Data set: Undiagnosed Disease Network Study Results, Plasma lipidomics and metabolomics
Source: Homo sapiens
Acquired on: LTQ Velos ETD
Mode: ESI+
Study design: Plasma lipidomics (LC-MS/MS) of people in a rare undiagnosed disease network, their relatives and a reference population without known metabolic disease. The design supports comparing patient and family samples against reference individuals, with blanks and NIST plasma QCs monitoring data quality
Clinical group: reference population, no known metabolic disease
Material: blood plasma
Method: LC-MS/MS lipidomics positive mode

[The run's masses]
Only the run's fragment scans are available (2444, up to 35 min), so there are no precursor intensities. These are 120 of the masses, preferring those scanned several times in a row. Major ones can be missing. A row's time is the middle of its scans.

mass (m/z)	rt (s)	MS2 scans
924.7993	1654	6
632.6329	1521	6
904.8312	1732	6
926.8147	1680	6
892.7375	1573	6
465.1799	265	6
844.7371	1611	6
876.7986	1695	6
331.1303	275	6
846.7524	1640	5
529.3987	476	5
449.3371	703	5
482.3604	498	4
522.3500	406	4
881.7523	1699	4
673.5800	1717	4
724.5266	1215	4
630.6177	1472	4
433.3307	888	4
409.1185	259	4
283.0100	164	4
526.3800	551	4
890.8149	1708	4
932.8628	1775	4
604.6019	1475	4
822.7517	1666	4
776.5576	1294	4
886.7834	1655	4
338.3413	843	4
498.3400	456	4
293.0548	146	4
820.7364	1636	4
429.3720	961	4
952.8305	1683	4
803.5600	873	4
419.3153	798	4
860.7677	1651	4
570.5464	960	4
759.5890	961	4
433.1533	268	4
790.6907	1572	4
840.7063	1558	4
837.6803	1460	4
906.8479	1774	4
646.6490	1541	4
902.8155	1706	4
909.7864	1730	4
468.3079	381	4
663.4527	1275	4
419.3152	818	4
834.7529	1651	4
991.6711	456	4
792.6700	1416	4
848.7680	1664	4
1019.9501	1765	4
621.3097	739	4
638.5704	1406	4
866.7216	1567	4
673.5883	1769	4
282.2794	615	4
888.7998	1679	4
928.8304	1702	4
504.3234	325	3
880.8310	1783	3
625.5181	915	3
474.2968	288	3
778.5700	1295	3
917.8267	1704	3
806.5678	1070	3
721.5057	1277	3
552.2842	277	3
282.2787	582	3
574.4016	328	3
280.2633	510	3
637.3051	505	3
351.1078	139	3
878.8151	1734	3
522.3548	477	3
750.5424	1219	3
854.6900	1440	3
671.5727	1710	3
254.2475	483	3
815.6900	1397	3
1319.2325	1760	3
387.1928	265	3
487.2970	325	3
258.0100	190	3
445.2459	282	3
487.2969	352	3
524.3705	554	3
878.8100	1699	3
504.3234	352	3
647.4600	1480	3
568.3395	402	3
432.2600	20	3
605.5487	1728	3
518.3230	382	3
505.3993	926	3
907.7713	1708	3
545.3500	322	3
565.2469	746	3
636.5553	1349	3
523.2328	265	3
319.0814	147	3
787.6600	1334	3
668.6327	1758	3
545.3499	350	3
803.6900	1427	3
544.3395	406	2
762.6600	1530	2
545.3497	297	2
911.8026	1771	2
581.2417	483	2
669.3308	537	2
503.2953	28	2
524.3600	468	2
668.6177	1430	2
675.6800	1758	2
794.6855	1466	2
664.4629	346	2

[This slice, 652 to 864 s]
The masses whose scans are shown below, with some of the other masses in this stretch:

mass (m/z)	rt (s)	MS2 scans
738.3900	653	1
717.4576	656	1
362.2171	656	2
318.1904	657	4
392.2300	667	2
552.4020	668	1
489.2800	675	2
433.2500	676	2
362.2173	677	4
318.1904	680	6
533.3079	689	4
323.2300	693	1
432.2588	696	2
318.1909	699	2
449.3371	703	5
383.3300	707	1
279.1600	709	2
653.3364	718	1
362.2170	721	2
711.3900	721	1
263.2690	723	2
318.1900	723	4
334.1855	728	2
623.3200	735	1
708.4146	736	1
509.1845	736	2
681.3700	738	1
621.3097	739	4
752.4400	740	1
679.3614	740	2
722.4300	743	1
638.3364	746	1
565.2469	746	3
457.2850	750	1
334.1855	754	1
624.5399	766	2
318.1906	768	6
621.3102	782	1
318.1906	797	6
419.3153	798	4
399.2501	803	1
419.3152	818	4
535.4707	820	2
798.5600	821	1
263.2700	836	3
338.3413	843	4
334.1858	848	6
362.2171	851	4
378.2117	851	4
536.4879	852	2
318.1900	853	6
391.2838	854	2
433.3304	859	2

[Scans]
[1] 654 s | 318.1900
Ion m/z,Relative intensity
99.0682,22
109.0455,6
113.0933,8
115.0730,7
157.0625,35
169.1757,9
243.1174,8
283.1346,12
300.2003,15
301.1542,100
The ion is C15H28NO6+. This scan alone may not settle the call.

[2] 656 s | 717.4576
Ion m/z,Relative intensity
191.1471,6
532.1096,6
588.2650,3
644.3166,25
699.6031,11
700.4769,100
Best ion formula, uncertain: C42H61N4O6+. This scan alone may not settle the call. Some main peaks are unassigned, so the spectrum may be mixed.

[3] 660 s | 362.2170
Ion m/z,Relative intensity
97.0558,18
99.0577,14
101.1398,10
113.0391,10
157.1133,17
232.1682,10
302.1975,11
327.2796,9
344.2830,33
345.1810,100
The ion is C17H32NO7+. This scan alone may not settle the call.

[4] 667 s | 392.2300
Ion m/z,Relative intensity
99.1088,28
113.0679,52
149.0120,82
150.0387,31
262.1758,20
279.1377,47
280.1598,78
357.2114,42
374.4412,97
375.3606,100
No confident match or formula.

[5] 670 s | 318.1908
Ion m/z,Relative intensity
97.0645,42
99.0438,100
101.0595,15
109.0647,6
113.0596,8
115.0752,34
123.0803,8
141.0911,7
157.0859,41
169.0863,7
The ion is C15H28NO6+.
Peak assignments: 97.0645: C6H9O+; 99.0438: C5H7O2+; 101.0595: C5H9O2+; 109.0647: C7H9O+; 113.0596: C6H9O2+; 115.0752: C6H11O2+; 123.0803: C8H11O+; 141.0911: C8H13O2+; 157.0859: C8H13O3+; 169.0863: C9H13O3+

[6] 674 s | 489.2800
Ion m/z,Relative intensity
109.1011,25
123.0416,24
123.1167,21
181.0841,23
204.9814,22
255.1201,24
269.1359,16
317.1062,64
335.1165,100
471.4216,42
Best ion formula, uncertain: C26H42NaO7+. This scan alone may not settle the call.
Peak assignments: 109.1011: C8H13+; 123.0416: C5H8NaO2+; 123.1167: C9H15+; 181.0841: C8H14NaO3+; 255.1201: C11H20NaO5+; 269.1359: C12H22NaO5+

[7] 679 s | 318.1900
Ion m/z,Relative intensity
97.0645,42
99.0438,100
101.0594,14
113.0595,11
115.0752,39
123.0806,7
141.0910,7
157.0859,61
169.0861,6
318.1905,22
The ion is C15H28NO6+.
Peak assignments: 97.0645: C6H9O+; 99.0438: C5H7O2+; 101.0594: C5H9O2+; 113.0595: C6H9O2+; 115.0752: C6H11O2+; 123.0806: C8H11O+; 141.0910: C8H13O2+; 157.0859: C8H13O3+; 169.0861: C9H13O3+; 318.1905: precursor

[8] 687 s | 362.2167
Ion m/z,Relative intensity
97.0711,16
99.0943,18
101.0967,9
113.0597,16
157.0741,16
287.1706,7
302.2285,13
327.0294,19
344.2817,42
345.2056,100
The ion is C17H32NO7+. This scan alone may not settle the call.

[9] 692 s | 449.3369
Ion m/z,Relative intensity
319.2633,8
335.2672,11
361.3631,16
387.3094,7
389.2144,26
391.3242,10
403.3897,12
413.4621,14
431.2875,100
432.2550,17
Best ion formula, uncertain: C26H45N2O4+. This scan alone may not settle the call.

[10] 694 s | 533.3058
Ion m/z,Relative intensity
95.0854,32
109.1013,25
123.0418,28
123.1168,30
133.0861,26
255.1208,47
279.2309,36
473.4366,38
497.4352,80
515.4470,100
Best ion formula, uncertain: C28H46NaO8+. This scan alone may not settle the call.
Peak assignments: 95.0854: C7H11+; 109.1013: C8H13+; 123.0418: C5H8NaO2+; 123.1168: C9H15+; 255.1208: C11H20NaO5+; 279.2309: C18H31O2+

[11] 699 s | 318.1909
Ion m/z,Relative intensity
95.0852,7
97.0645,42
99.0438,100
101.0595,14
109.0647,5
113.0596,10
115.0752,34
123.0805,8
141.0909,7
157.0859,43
Likely formula C15H24O6 ([M+NH4]+, ion C15H28NO6+).
Peak assignments: 95.0852: C7H11+; 97.0645: C6H9O+; 99.0438: C5H7O2+; 101.0595: C5H9O2+; 109.0647: C7H9O+; 113.0596: C6H9O2+; 115.0752: C6H11O2+; 123.0805: C8H11O+; 141.0909: C8H13O2+; 157.0859: C8H13O3+

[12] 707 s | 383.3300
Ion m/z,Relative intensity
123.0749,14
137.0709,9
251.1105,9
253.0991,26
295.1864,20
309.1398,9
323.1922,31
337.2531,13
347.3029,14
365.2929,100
Best ion formula, uncertain: C27H43O+. Another ion of the same compound would help confirm this.

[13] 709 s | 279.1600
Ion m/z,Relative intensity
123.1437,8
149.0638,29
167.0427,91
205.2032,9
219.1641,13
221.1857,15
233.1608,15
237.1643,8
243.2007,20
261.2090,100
Best ion formula, uncertain: C16H23O4+. This scan alone may not settle the call. Some main peaks are unassigned, so the spectrum may be mixed.

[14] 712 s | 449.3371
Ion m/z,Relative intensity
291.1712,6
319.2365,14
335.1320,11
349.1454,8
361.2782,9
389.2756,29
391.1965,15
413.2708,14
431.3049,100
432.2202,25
Best ion formula, uncertain: C26H45N2O4+.

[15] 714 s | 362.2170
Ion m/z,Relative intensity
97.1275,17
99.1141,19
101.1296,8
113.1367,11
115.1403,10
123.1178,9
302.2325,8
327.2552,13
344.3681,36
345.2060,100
The ion is C17H32NO7+. This scan alone may not settle the call.

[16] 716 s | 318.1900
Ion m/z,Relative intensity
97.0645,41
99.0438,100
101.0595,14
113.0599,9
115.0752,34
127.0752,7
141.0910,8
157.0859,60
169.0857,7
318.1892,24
The ion is C15H28NO6+.
Peak assignments: 97.0645: C6H9O+; 99.0438: C5H7O2+; 101.0595: C5H9O2+; 113.0599: C6H9O2+; 115.0752: C6H11O2+; 127.0752: C7H11O2+; 141.0910: C8H13O2+; 157.0859: C8H13O3+; 169.0857: C9H13O3+; 318.1892: precursor

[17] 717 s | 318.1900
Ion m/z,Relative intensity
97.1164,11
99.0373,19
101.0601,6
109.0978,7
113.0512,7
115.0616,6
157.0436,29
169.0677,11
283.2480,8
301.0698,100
The ion is C15H28NO6+. This scan alone may not settle the call. Some main peaks are unassigned, so the spectrum may be mixed.

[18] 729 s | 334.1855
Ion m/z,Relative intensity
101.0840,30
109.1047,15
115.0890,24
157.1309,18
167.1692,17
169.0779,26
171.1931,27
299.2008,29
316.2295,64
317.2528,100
The ion is C15H28NO7+. This scan alone may not settle the call. Some main peaks are unassigned, so the spectrum may be mixed.

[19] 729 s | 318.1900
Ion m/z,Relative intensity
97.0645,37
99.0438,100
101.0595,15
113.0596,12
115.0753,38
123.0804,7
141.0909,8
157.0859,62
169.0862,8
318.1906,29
The ion is C15H28NO6+.
Peak assignments: 97.0645: C6H9O+; 99.0438: C5H7O2+; 101.0595: C5H9O2+; 113.0596: C6H9O2+; 115.0753: C6H11O2+; 123.0804: C8H11O+; 141.0909: C8H13O2+; 157.0859: C8H13O3+; 169.0862: C9H13O3+; 318.1906: precursor

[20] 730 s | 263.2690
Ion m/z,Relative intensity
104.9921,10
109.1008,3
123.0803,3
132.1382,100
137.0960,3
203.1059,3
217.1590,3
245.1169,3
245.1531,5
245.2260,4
Best ion formula, uncertain: C14H35N2O2+.
Peak assignments: 132.1382: C7H18NO+

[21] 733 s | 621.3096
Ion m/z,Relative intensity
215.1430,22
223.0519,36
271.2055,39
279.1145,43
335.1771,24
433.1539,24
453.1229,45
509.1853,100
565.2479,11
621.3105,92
Likely formula C33H50O7P2 ([M+H]+, ion C33H51O7P2+). Likely class: Benzene and substituted derivatives.
Peak assignments: 215.1430: C15H19O+; 223.0519: C11H12O3P+; 271.2055: C19H27O+; 279.1145: C15H20O3P+; 335.1771: C19H28O3P+; 433.1539: C19H31O7P2+; 453.1229: C21H27O7P2+; 509.1853: C25H35O7P2+; 565.2479: C29H43O7P2+ loss of C4H8; 621.3105: precursor

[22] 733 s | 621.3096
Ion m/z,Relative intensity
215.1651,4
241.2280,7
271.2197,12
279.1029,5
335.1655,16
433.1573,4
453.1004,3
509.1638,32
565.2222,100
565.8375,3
The ion is C33H51O7P2+. This scan alone may not settle the call. Some main peaks are unassigned, so the spectrum may be mixed.

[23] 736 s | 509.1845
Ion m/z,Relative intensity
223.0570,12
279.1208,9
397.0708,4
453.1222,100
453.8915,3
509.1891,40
Precursor loses C4H8 to 453.1222. Ranked ion formulas (unconfirmed): C26H29N4O5S+ 0.10.

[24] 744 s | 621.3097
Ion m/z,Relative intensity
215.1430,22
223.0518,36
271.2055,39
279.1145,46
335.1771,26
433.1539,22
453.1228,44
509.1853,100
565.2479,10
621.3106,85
Likely formula C33H50O7P2 ([M+H]+, ion C33H51O7P2+). Likely class: Benzene and substituted derivatives.
Peak assignments: 215.1430: C15H19O+; 223.0518: C11H12O3P+; 271.2055: C19H27O+; 279.1145: C15H20O3P+; 335.1771: C19H28O3P+; 433.1539: C19H31O7P2+; 453.1228: C21H27O7P2+; 509.1853: C25H35O7P2+; 565.2479: C29H43O7P2+ loss of C4H8; 621.3106: precursor

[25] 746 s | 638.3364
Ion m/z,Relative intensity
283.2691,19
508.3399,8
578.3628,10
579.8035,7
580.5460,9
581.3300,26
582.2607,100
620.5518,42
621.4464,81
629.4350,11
Best ion formula, uncertain: C33H54NO7P2+. Another ion of the same compound would help confirm this. Some main peaks are unassigned, so the spectrum may be mixed.

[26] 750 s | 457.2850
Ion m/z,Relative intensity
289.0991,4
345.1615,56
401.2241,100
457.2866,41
Likely formula C28H41O3P ([M+H]+, ion C28H42O3P+).
Peak assignments: 345.1615: C20H26O3P+; 401.2241: C24H34O3P+ loss of C4H8; 457.2866: precursor
Structure candidates for C28H41O3P [M+H]+, most likely first: CC(C)(C)c1cc(C(C)(C)C)c2op(O)oc3c(C(C)(C)C)cc(C(C)(C)C)cc3c2c1: 0.27; something else: 0.73

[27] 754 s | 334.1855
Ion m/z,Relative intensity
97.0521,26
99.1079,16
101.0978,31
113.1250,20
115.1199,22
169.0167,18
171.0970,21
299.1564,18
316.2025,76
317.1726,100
The ion is C15H28NO7+. This scan alone may not settle the call. Some main peaks are unassigned, so the spectrum may be mixed.

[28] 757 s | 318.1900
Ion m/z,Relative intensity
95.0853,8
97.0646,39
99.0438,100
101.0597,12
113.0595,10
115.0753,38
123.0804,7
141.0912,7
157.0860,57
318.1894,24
The ion is C15H28NO6+.
Peak assignments: 95.0853: C7H11+; 97.0646: C6H9O+; 99.0438: C5H7O2+; 101.0597: C5H9O2+; 113.0595: C6H9O2+; 115.0753: C6H11O2+; 123.0804: C8H11O+; 141.0912: C8H13O2+; 157.0860: C8H13O3+; 318.1894: precursor

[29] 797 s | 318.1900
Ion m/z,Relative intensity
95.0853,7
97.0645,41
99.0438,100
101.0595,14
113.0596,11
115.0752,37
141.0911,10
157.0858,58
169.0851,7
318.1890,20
The ion is C15H28NO6+.
Peak assignments: 95.0853: C7H11+; 97.0645: C6H9O+; 99.0438: C5H7O2+; 101.0595: C5H9O2+; 113.0596: C6H9O2+; 115.0752: C6H11O2+; 141.0911: C8H13O2+; 157.0858: C8H13O3+; 169.0851: C9H13O3+; 318.1890: precursor

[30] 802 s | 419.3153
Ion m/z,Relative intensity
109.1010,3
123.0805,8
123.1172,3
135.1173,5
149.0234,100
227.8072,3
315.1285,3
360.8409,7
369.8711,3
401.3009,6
The ion is C26H43O4+. Likely class: Benzene and substituted derivatives.
Peak assignments: 123.0805: C8H11O+; 135.1173: C10H15+; 149.0234: C8H5O3+

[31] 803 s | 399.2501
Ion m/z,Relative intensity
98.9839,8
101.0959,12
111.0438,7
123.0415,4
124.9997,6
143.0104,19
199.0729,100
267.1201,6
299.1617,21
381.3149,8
Level 3: C18H39O7P | [M+H]+ | Tri(butoxyethyl)phosphate or isomer | CCCCOCCOP(=O)(OCCOCCCC)OCCOCCCC. (Organic acids and derivatives > Organic phosphoric acids and derivatives).
Peak assignments: 98.9839: H4O4P+; 101.0959: C6H13O+; 124.9997: C2H6O4P+; 143.0104: C2H8O5P+; 199.0729: C6H16O5P+; 299.1617: C12H28O6P+

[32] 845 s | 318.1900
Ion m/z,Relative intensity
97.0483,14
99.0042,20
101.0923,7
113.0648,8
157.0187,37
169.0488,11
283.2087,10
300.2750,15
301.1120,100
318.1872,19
The ion is C15H28NO6+. This scan alone may not settle the call. Some main peaks are unassigned, so the spectrum may be mixed.

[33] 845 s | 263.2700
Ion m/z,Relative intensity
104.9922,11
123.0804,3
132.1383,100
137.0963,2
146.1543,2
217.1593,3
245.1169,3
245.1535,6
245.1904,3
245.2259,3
Best ion formula, uncertain: C14H35N2O2+.
Peak assignments: 132.1383: C7H18NO+

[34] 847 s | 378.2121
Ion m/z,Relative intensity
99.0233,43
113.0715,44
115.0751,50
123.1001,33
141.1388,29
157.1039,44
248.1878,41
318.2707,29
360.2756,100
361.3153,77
By mass alone: 141.1388 C8H17N2+, 115.0751 C6H11O2+, 113.0715 C5H9N2O+.

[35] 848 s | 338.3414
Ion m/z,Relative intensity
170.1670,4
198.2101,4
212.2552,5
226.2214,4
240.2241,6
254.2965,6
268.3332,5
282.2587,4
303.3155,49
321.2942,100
Best ion formula, uncertain: C22H44NO+. This scan alone may not settle the call. Some main peaks are unassigned, so the spectrum may be mixed.

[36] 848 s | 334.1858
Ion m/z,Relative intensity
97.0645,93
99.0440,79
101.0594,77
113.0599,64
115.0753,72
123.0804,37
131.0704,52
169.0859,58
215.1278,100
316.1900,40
Best ion formula, uncertain: C15H28NO7+. The call may need more than this one scan.
Peak assignments: 97.0645: C6H9O+; 99.0440: C5H7O2+; 101.0594: C5H9O2+; 113.0599: C6H9O2+; 115.0753: C6H11O2+; 123.0804: C8H11O+; 131.0704: C6H11O3+; 169.0859: C9H13O3+; 215.1278: C11H19O4+

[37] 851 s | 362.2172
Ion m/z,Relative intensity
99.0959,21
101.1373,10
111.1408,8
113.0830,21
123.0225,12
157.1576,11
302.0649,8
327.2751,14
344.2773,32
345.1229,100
The ion is C17H32NO7+. This scan alone may not settle the call.

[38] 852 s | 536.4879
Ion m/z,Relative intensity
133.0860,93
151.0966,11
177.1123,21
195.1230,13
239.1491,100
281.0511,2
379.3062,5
By mass alone: 151.0966 C6H15O4+, 133.0860 C6H13O3+. Commonly read as 133.0860 (polyethylene glycol unit), though other structures fit.

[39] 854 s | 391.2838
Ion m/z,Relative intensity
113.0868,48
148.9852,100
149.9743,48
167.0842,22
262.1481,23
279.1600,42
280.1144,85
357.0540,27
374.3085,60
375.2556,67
Best ion formula, uncertain: C24H39O4+. This scan alone may not settle the call. Some main peaks are unassigned, so the spectrum may be mixed.

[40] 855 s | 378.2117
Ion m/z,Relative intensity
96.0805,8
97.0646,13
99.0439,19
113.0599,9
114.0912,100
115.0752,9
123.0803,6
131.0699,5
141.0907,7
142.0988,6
Best ion formula, uncertain: C17H32NO8+.
Peak assignments: 96.0805: C6H10N+; 97.0646: C6H9O+; 99.0439: C5H7O2+; 113.0599: C6H9O2+; 114.0912: C6H12NO+; 115.0752: C6H11O2+; 123.0803: C8H11O+; 131.0699: C6H11O3+; 141.0907: C8H13O2+

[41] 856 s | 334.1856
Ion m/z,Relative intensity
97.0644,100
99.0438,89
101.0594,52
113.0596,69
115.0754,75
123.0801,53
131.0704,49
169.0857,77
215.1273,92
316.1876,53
Best ion formula, uncertain: C15H28NO7+. The call may need more than this one scan.
Peak assignments: 97.0644: C6H9O+; 99.0438: C5H7O2+; 101.0594: C5H9O2+; 113.0596: C6H9O2+; 115.0754: C6H11O2+; 123.0801: C8H11O+; 131.0704: C6H11O3+; 169.0857: C9H13O3+; 215.1273: C11H19O4+

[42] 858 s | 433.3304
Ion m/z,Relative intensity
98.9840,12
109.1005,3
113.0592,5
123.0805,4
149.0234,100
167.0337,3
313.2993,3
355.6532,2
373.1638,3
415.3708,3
Best ion formula, uncertain: C27H45O4+.
Peak assignments: 113.0592: C6H9O2+; 149.0234: C8H5O3+

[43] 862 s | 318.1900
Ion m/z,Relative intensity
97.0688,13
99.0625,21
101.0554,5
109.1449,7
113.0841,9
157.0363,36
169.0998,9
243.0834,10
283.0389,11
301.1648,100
Best ion formula, uncertain: C15H28NO6+. This scan alone may not settle the call.
Peak assignments: 157.0363: C6H7NO4+•; 301.1648: C15H25O6+ loss of NH3

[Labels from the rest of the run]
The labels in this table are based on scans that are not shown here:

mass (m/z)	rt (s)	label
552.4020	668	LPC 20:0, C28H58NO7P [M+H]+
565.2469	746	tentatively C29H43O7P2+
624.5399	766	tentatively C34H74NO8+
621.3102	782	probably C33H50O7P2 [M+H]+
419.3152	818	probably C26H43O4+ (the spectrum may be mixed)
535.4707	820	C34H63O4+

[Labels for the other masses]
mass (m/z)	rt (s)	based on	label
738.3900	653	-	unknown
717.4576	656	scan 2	tentatively C42H61N4O6+ (the spectrum may be mixed)
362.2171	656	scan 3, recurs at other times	probably C17H32NO7+ (perhaps background, or a peak's tail)
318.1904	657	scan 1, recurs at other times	probably C15H28NO6+ (perhaps background, or a peak's tail)
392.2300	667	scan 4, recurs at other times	unknown (perhaps background, or a peak's tail)
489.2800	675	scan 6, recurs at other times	tentatively C26H42NaO7+ (perhaps background, or a peak's tail)
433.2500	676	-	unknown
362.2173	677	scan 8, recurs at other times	probably C17H32NO7+ (perhaps background, or a peak's tail)
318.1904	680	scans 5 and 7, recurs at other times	C15H28NO6+ (perhaps background, or a peak's tail)
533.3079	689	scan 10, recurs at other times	tentatively C28H46NaO8+ (perhaps background, or a peak's tail)
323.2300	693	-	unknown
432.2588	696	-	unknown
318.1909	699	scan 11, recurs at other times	probably C15H24O6 [M+NH4]+ (perhaps background, or a peak's tail)
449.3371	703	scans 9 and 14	tentatively C26H45N2O4+
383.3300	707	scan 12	tentatively C27H43O+
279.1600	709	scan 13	tentatively C16H23O4+ (the spectrum may be mixed)
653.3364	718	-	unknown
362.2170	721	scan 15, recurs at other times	probably C17H32NO7+ (perhaps background, or a peak's tail)
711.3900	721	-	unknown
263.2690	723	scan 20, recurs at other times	tentatively C14H35N2O2+ (perhaps background, or a peak's tail)
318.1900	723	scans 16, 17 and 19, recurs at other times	C15H28NO6+ (perhaps background, or a peak's tail)
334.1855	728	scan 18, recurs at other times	probably C15H28NO7+ (the spectrum may be mixed) (perhaps background, or a peak's tail)
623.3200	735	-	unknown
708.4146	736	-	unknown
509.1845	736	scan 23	unknown
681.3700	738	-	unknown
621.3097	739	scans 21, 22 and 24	probably C33H50O7P2 [M+H]+
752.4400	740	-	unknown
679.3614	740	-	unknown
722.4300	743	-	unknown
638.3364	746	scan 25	tentatively C33H54NO7P2+ (the spectrum may be mixed)
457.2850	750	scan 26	probably C28H41O3P [M+H]+
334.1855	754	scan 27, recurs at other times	probably C15H28NO7+ (the spectrum may be mixed) (perhaps background, or a peak's tail)
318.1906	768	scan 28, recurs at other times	C15H28NO6+ (perhaps background, or a peak's tail)
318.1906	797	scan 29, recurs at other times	C15H28NO6+ (perhaps background, or a peak's tail)
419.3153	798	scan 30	C26H43O4+
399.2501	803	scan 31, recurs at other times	tentatively Tri(butoxyethyl)phosphate or an isomer, C18H39O7P [M+H]+, usually a lab contaminant (perhaps background, or a peak's tail)
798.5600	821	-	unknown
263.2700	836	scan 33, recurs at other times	tentatively C14H35N2O2+ (perhaps background, or a peak's tail)
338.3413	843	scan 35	tentatively C22H44NO+ (the spectrum may be mixed)
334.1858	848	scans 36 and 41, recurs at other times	tentatively C15H28NO7+ (perhaps background, or a peak's tail)
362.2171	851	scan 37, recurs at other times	probably C17H32NO7+ (perhaps background, or a peak's tail)
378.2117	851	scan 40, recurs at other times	tentatively C17H32NO8+ (perhaps background, or a peak's tail)
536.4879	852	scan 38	unknown
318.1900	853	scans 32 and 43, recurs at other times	probably C15H28NO6+ (the spectrum may be mixed) (perhaps background, or a peak's tail)
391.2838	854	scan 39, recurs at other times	tentatively C24H39O4+ (the spectrum may be mixed) (perhaps background, or a peak's tail)
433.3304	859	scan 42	tentatively C27H45O4+